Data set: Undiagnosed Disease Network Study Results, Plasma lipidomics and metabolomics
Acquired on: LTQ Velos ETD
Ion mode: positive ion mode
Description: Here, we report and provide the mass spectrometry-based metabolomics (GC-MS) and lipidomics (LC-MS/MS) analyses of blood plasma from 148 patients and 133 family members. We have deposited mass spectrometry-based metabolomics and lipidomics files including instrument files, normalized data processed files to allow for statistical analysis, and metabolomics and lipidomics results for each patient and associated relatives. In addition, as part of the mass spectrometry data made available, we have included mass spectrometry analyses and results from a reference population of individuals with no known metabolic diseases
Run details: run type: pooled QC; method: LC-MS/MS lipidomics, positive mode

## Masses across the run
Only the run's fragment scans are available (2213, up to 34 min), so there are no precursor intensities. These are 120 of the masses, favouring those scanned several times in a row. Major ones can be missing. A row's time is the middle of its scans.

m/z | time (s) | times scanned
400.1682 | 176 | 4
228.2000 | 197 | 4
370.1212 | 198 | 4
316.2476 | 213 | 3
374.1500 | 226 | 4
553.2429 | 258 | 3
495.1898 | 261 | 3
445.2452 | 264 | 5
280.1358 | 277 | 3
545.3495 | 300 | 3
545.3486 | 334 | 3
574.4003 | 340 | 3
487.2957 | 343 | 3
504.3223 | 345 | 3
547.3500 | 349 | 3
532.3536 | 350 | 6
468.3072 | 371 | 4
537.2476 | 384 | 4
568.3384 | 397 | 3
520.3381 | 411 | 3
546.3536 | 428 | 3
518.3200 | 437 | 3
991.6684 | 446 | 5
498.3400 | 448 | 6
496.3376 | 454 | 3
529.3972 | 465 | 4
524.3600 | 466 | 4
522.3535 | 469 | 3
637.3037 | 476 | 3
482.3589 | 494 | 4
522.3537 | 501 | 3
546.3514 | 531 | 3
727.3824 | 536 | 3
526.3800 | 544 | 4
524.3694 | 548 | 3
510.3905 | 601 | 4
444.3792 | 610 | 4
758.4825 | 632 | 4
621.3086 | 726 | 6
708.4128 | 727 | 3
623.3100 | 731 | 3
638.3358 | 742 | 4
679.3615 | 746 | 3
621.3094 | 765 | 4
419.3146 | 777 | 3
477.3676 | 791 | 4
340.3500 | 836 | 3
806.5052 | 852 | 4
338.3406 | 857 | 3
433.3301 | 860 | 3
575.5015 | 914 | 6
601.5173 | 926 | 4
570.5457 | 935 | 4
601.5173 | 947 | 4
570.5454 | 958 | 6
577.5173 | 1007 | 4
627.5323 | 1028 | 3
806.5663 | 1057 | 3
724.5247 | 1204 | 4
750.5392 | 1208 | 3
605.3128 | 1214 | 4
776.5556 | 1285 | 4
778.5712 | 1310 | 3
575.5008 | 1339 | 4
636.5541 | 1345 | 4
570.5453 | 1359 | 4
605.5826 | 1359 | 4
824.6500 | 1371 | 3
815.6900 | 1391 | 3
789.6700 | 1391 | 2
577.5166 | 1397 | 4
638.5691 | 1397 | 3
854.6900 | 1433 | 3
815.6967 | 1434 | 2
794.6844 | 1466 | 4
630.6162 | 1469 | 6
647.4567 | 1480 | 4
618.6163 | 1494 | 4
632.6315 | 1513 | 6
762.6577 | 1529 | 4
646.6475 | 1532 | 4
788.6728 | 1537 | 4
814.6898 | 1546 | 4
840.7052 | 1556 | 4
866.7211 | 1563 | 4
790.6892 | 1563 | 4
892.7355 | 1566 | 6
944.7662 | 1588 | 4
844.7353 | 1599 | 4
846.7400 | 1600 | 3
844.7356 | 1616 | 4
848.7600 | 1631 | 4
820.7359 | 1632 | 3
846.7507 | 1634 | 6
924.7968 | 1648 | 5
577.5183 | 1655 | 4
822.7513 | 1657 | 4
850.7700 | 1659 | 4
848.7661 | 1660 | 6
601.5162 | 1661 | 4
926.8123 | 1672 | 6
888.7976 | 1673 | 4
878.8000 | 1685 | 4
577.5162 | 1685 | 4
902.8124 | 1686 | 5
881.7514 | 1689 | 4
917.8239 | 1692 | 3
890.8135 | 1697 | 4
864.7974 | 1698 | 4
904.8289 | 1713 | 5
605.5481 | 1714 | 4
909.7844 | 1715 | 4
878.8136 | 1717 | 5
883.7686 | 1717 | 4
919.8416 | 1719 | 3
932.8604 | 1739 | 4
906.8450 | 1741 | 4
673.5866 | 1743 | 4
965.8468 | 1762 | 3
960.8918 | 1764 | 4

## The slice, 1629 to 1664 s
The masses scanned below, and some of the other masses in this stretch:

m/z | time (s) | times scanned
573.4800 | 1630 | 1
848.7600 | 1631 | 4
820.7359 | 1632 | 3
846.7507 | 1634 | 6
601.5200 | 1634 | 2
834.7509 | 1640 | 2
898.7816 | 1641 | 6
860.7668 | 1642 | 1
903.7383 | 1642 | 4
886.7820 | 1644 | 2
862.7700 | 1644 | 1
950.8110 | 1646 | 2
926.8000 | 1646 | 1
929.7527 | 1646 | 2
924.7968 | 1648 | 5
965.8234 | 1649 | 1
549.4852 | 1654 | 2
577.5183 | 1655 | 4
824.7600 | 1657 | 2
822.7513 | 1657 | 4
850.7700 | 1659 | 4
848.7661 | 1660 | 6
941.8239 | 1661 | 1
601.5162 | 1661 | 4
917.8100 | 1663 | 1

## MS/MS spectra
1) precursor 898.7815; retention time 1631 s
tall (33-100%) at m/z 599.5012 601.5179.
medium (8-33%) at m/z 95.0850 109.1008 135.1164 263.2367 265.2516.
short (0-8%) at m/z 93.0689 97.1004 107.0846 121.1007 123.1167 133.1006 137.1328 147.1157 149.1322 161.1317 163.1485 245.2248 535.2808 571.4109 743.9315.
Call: Lipid: TG 54:5 (C57H100O6, [M+NH4]+). Sum composition; the individual chains are not resolved.
Annotated peaks: m/z 95.0850 C7H11+; m/z 97.1004 C7H13+; m/z 107.0846 C8H11+; m/z 109.1008 C8H13+; m/z 121.1007 C9H13+; m/z 123.1167 C9H15+; m/z 135.1164 C10H15+; m/z 137.1328 C10H17+; m/z 147.1157 C11H15+; m/z 149.1322 C11H17+; m/z 163.1485 C12H19+; m/z 245.2248 C18H29+; m/z 263.2367 C18H31O+; m/z 265.2516 C18H33O+; m/z 599.5012 C39H67O4+; m/z 601.5179 C39H69O4+

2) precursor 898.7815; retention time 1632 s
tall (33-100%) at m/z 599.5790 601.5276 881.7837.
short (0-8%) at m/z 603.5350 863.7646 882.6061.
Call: Tentative composition C57H104NO6+.
Annotated peaks: m/z 881.7837 C57H103NO5+•

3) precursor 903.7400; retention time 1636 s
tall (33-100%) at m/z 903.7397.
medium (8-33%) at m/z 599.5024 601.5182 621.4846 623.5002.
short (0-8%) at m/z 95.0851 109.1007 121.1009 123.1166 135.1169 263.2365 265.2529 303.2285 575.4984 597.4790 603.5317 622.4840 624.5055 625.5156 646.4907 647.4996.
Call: Appears at about the same time as scan 1, and together they fit one molecule, C57H100O6, as [M+NH4]+ there and [M+Na]+ here. That would make the ion C57H100NaO6+.
Annotated peaks: m/z 95.0851 C7H11+; m/z 109.1007 C8H13+; m/z 121.1009 C9H13+; m/z 135.1169 C10H15+; m/z 263.2365 C18H31O+; m/z 265.2529 C18H33O+; m/z 303.2285 C18H32NaO2+; m/z 575.4984 C35H68NaO4+; m/z 599.5024 C39H67O4+; m/z 601.5182 C39H69O4+; m/z 647.4996 C41H68NaO4+; m/z 903.7397 C57H100NaO6+ (precursor)

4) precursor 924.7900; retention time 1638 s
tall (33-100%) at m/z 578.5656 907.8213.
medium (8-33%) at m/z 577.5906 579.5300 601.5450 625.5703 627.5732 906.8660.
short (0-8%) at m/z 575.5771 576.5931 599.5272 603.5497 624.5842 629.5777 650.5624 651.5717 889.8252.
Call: Tentative composition C59H104NO6+. The selected precursor is its M+2 isotope peak.

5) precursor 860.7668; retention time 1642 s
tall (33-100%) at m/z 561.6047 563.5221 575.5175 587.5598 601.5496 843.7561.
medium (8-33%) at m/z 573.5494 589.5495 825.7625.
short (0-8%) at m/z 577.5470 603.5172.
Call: Tentative composition C54H102NO6+.

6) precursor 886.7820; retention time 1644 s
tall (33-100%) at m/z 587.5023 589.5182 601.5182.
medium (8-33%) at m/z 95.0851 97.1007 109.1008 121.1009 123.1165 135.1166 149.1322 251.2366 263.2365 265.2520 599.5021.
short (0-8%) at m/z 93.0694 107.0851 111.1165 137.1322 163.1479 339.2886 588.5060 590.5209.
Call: Lipid: TG 53:4 (C56H100O6, [M+NH4]+).
Annotated peaks: m/z 93.0694 C7H9+; m/z 95.0851 C7H11+; m/z 97.1007 C7H13+; m/z 107.0851 C8H11+; m/z 109.1008 C8H13+; m/z 111.1165 C8H15+; m/z 121.1009 C9H13+; m/z 123.1165 C9H15+; m/z 135.1166 C10H15+; m/z 137.1322 C10H17+; m/z 149.1322 C11H17+; m/z 163.1479 C12H19+; m/z 251.2366 C17H31O+; m/z 263.2365 C18H31O+; m/z 265.2520 C18H33O+; m/z 339.2886 C21H39O3+; m/z 587.5023 C38H67O4+; m/z 589.5182 C38H69O4+; m/z 599.5021 C39H67O4+; m/z 601.5182 C39H69O4+

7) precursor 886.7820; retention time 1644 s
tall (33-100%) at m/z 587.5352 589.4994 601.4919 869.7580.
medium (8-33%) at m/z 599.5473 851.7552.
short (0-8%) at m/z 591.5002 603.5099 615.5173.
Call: Tentative composition C56H104NO6+.

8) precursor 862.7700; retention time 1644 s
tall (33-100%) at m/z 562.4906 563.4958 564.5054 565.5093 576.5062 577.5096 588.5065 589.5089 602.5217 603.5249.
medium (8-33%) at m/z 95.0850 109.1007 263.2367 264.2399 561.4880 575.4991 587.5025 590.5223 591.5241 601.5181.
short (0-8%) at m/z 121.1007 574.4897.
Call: Tentative composition C54H102NO6+. The selected precursor is its M+2 isotope peak.

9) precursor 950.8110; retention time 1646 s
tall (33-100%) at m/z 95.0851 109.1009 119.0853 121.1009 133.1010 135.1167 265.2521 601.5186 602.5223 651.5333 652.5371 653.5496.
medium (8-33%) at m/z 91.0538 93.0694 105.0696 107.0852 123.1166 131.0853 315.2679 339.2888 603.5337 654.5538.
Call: Lipid: TG 58:7 (C61H104O6, [M+NH4]+).
Annotated peaks: m/z 91.0538 C7H7+; m/z 93.0694 C7H9+; m/z 95.0851 C7H11+; m/z 105.0696 C8H9+; m/z 107.0852 C8H11+; m/z 109.1009 C8H13+; m/z 119.0853 C9H11+; m/z 121.1009 C9H13+; m/z 123.1166 C9H15+; m/z 131.0853 C10H11+; m/z 133.1010 C10H13+; m/z 135.1167 C10H15+; m/z 265.2521 C18H33O+; m/z 315.2679 C22H35O+; m/z 339.2888 C21H39O3+; m/z 601.5186 C39H69O4+; m/z 603.5337 C39H71O4+; m/z 651.5333 C43H71O4+; m/z 653.5496 C43H73O4+

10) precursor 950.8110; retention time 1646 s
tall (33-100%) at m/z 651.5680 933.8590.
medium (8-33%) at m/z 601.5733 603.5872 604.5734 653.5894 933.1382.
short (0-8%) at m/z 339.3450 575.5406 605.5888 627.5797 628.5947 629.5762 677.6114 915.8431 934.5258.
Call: Composition C61H108NO6+; not identified further. A better scan would help confirm this. Some main peaks are unassigned, so the spectrum may be mixed.

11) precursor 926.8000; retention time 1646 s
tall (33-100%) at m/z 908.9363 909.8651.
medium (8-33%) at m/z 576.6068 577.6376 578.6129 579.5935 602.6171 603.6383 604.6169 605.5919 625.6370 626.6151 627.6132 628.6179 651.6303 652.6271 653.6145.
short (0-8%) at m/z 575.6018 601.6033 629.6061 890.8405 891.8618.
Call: Tentative composition C59H106NO6+. The selected precursor is its M+2 isotope peak.

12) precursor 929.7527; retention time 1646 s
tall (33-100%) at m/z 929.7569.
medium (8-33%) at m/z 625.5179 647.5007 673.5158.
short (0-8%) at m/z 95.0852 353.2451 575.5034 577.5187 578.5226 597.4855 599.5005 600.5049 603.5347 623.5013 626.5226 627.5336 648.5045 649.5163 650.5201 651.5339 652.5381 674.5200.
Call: Ion C59H102NaO6+, likely [M+Na]+ of C59H102O6; structure open. Likely class: Glycerolipids.
Annotated peaks: m/z 95.0852 C7H11+; m/z 575.5034 C37H67O4+; m/z 577.5187 C37H69O4+; m/z 603.5347 C39H71O4+; m/z 651.5339 C43H71O4+; m/z 673.5158 C43H70NaO4+; m/z 929.7569 C59H102NaO6+ (precursor)

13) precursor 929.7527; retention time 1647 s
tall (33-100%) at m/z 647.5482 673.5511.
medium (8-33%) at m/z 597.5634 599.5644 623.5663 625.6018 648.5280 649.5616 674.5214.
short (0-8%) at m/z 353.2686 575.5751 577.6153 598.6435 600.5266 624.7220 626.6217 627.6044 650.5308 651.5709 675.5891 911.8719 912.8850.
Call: Composition C59H102NaO6+; not identified further. A better scan would help confirm this.

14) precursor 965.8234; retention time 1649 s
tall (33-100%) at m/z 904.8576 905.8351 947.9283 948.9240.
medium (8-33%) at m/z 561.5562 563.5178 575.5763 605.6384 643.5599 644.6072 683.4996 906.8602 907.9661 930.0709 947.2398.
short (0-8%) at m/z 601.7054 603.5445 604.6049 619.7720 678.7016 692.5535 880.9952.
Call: Tentative composition C61H109N2O6+. This ion alone may not settle the call.

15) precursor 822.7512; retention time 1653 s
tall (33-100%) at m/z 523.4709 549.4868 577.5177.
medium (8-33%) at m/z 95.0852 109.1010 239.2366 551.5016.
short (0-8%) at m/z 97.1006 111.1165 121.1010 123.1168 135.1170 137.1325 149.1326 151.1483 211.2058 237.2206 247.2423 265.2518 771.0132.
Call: [M+NH4]+ of TG 48:1, C51H96O6 (rule-based lipid annotation).
Annotated peaks: m/z 95.0852 C7H11+; m/z 97.1006 C7H13+; m/z 109.1010 C8H13+; m/z 121.1010 C9H13+; m/z 123.1168 C9H15+; m/z 135.1170 C10H15+; m/z 211.2058 C14H27O+; m/z 239.2366 C16H31O+; m/z 265.2518 C18H33O+; m/z 523.4709 C33H63O4+; m/z 549.4868 C35H65O4+; m/z 551.5016 C35H67O4+; m/z 577.5177 C37H69O4+

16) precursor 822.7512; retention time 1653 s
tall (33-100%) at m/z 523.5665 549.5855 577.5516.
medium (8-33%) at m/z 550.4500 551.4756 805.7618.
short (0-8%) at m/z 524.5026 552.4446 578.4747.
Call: Composition C51H100NO6+; not identified further. Likely class: Glycerolipids. A better scan would help confirm this.
Annotated peaks: m/z 524.5026 C33H66NO3+; m/z 577.5516 C38H73O3+

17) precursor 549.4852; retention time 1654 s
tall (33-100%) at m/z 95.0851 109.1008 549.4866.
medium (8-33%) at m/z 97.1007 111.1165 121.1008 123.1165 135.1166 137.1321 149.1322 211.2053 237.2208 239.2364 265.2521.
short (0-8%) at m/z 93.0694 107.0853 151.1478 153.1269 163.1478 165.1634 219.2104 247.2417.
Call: Composition C35H65O4+; not identified further. Likely class: Glycerolipids.
Annotated peaks: m/z 93.0694 C7H9+; m/z 95.0851 C7H11+; m/z 97.1007 C7H13+; m/z 107.0853 C8H11+; m/z 109.1008 C8H13+; m/z 111.1165 C8H15+; m/z 121.1008 C9H13+; m/z 123.1165 C9H15+; m/z 135.1166 C10H15+; m/z 137.1321 C10H17+; m/z 149.1322 C11H17+; m/z 151.1478 C11H19+; m/z 153.1269 C10H17O+; m/z 163.1478 C12H19+; m/z 165.1634 C12H21+; m/z 211.2053 C14H27O+; m/z 219.2104 C16H27+; m/z 237.2208 C16H29O+; m/z 239.2364 C16H31O+; m/z 247.2417 C18H31+; m/z 265.2521 C18H33O+; m/z 549.4866 C35H65O4+ (precursor)

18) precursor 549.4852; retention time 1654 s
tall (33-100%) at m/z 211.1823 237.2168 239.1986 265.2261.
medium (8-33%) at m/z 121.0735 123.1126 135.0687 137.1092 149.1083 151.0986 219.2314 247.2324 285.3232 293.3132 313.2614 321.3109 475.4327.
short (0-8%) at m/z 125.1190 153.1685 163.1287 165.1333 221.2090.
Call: Composition C35H65O4+; not identified further. A better scan would help confirm this.

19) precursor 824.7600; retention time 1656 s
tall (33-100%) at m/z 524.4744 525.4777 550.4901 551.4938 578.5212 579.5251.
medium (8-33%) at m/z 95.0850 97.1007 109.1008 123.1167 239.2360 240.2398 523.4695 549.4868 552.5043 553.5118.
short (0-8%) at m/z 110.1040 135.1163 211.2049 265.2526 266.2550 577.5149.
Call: Tentative composition C51H100NO6+. The selected precursor is its M+2 isotope peak.

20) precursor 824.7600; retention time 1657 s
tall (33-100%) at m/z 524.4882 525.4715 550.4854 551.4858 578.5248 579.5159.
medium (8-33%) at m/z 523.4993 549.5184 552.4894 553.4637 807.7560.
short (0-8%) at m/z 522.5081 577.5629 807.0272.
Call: Tentative composition C51H100NO6+. The selected precursor is its M+2 isotope peak.

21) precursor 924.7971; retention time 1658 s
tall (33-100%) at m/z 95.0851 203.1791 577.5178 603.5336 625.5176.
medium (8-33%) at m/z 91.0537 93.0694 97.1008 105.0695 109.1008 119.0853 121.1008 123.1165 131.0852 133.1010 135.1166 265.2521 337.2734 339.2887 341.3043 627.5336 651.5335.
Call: Appears at about the same time as scan 12, and together they fit one molecule, C59H102O6, as [M+Na]+ there and [M+NH4]+ here. Level 3: TG 56:6 | C59H102O6 | [M+NH4]+. Only the total of carbons and double bonds is known.
Annotated peaks: m/z 91.0537 C7H7+; m/z 93.0694 C7H9+; m/z 95.0851 C7H11+; m/z 97.1008 C7H13+; m/z 105.0695 C8H9+; m/z 109.1008 C8H13+; m/z 119.0853 C9H11+; m/z 121.1008 C9H13+; m/z 123.1165 C9H15+; m/z 131.0852 C10H11+; m/z 133.1010 C10H13+; m/z 135.1166 C10H15+; m/z 203.1791 C15H23+; m/z 265.2521 C18H33O+; m/z 337.2734 C21H37O3+; m/z 339.2887 C21H39O3+; m/z 341.3043 C21H41O3+; m/z 577.5178 C37H69O4+; m/z 603.5336 C39H71O4+; m/z 625.5176 C41H69O4+; m/z 627.5336 C41H71O4+; m/z 651.5335 C43H71O4+

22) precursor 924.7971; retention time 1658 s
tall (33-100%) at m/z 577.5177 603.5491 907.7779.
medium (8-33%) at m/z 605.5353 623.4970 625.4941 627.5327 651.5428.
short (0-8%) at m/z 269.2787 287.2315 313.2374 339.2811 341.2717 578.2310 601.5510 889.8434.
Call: Elutes with scan 12, and the two masses fit one molecule, C59H102O6, as [M+Na]+ there and [M+NH4]+ here. The ion is then C59H106NO6+.
Annotated peaks: m/z 313.2374 C18H33O4+; m/z 577.5177 C37H69O4+; m/z 603.5491 C43H71O+; m/z 605.5353 C38H71NO4+•; m/z 627.5327 C41H71O4+; m/z 651.5428 C39H73NO6+•

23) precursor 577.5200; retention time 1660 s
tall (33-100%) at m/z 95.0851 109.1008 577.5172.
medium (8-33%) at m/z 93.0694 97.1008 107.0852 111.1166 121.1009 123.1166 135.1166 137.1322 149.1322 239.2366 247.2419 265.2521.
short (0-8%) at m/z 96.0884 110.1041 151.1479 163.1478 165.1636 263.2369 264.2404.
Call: Composition C37H69O4+; not identified further. Likely class: Glycerolipids.
Annotated peaks: m/z 93.0694 C7H9+; m/z 95.0851 C7H11+; m/z 97.1008 C7H13+; m/z 107.0852 C8H11+; m/z 109.1008 C8H13+; m/z 111.1166 C8H15+; m/z 121.1009 C9H13+; m/z 123.1166 C9H15+; m/z 135.1166 C10H15+; m/z 137.1322 C10H17+; m/z 149.1322 C11H17+; m/z 151.1479 C11H19+; m/z 163.1478 C12H19+; m/z 165.1636 C12H21+; m/z 239.2366 C16H31O+; m/z 247.2419 C18H31+; m/z 263.2369 C18H31O+; m/z 265.2521 C18H33O+; m/z 577.5172 C37H69O4+ (precursor)

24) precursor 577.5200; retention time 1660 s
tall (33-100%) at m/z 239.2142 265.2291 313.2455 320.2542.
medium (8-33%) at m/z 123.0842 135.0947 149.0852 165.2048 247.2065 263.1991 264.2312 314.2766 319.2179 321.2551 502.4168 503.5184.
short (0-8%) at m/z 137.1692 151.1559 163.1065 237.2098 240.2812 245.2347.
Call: Composition C37H69O4+; not identified further. A better scan would help confirm this.

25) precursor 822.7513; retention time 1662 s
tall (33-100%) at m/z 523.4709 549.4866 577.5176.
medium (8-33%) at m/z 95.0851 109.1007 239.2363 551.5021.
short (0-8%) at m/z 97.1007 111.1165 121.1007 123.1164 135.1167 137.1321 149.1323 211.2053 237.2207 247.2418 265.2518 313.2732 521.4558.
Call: [M+NH4]+ of TG 48:1, C51H96O6 (rule-based lipid annotation).
Annotated peaks: m/z 95.0851 C7H11+; m/z 97.1007 C7H13+; m/z 109.1007 C8H13+; m/z 121.1007 C9H13+; m/z 123.1164 C9H15+; m/z 135.1167 C10H15+; m/z 137.1321 C10H17+; m/z 211.2053 C14H27O+; m/z 239.2363 C16H31O+; m/z 265.2518 C18H33O+; m/z 313.2732 C19H37O3+; m/z 521.4558 C33H61O4+; m/z 523.4709 C33H63O4+; m/z 549.4866 C35H65O4+; m/z 551.5021 C35H67O4+; m/z 577.5176 C37H69O4+

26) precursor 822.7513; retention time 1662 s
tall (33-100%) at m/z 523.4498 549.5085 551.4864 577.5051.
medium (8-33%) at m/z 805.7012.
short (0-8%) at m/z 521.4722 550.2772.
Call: Tentative composition C51H100NO6+.
Annotated peaks: m/z 577.5051 C36H67NO4+•

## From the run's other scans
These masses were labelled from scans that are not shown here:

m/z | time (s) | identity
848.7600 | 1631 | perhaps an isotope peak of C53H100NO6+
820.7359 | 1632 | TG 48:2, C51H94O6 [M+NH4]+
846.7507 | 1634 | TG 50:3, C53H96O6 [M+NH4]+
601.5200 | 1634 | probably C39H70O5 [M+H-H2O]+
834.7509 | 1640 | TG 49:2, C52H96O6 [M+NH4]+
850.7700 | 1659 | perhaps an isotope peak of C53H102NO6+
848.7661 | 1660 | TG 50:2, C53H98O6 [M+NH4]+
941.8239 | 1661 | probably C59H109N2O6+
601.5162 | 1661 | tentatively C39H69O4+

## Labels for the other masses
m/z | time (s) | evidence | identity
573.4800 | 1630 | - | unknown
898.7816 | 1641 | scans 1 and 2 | TG 54:5, C57H100O6 [M+NH4]+
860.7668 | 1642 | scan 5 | tentatively C54H102NO6+
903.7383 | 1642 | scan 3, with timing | probably [M+Na]+ of the molecule that gives 898.7816 (TG 54:5)
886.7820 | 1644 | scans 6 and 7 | TG 53:4, C56H100O6 [M+NH4]+
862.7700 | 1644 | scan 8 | perhaps an isotope peak of C54H102NO6+
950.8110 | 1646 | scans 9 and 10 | TG 58:7, C61H104O6 [M+NH4]+
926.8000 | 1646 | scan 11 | perhaps an isotope peak of C59H106NO6+
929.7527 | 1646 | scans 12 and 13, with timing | probably [M+Na]+ of the molecule that gives 924.7968 (TG 56:6)
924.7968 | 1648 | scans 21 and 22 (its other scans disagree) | TG 56:6, C59H102O6 [M+NH4]+
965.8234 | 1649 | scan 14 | tentatively C61H109N2O6+
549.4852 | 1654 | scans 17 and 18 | C35H65O4+
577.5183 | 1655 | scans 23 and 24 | C37H69O4+
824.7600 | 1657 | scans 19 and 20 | perhaps an isotope peak of C51H100NO6+
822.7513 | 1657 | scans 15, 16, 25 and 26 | TG 48:1, C51H96O6 [M+NH4]+
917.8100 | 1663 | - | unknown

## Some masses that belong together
- At 1641 s, 2 masses probably come from one molecule, TG 54:5 (C57H100O6): 898.7816 [M+NH4]+ and 903.7383 [M+Na]+.
- At 1648 s, 2 masses probably come from one molecule, TG 56:6 (C59H102O6): 924.7968 [M+NH4]+ and 929.7527 [M+Na]+.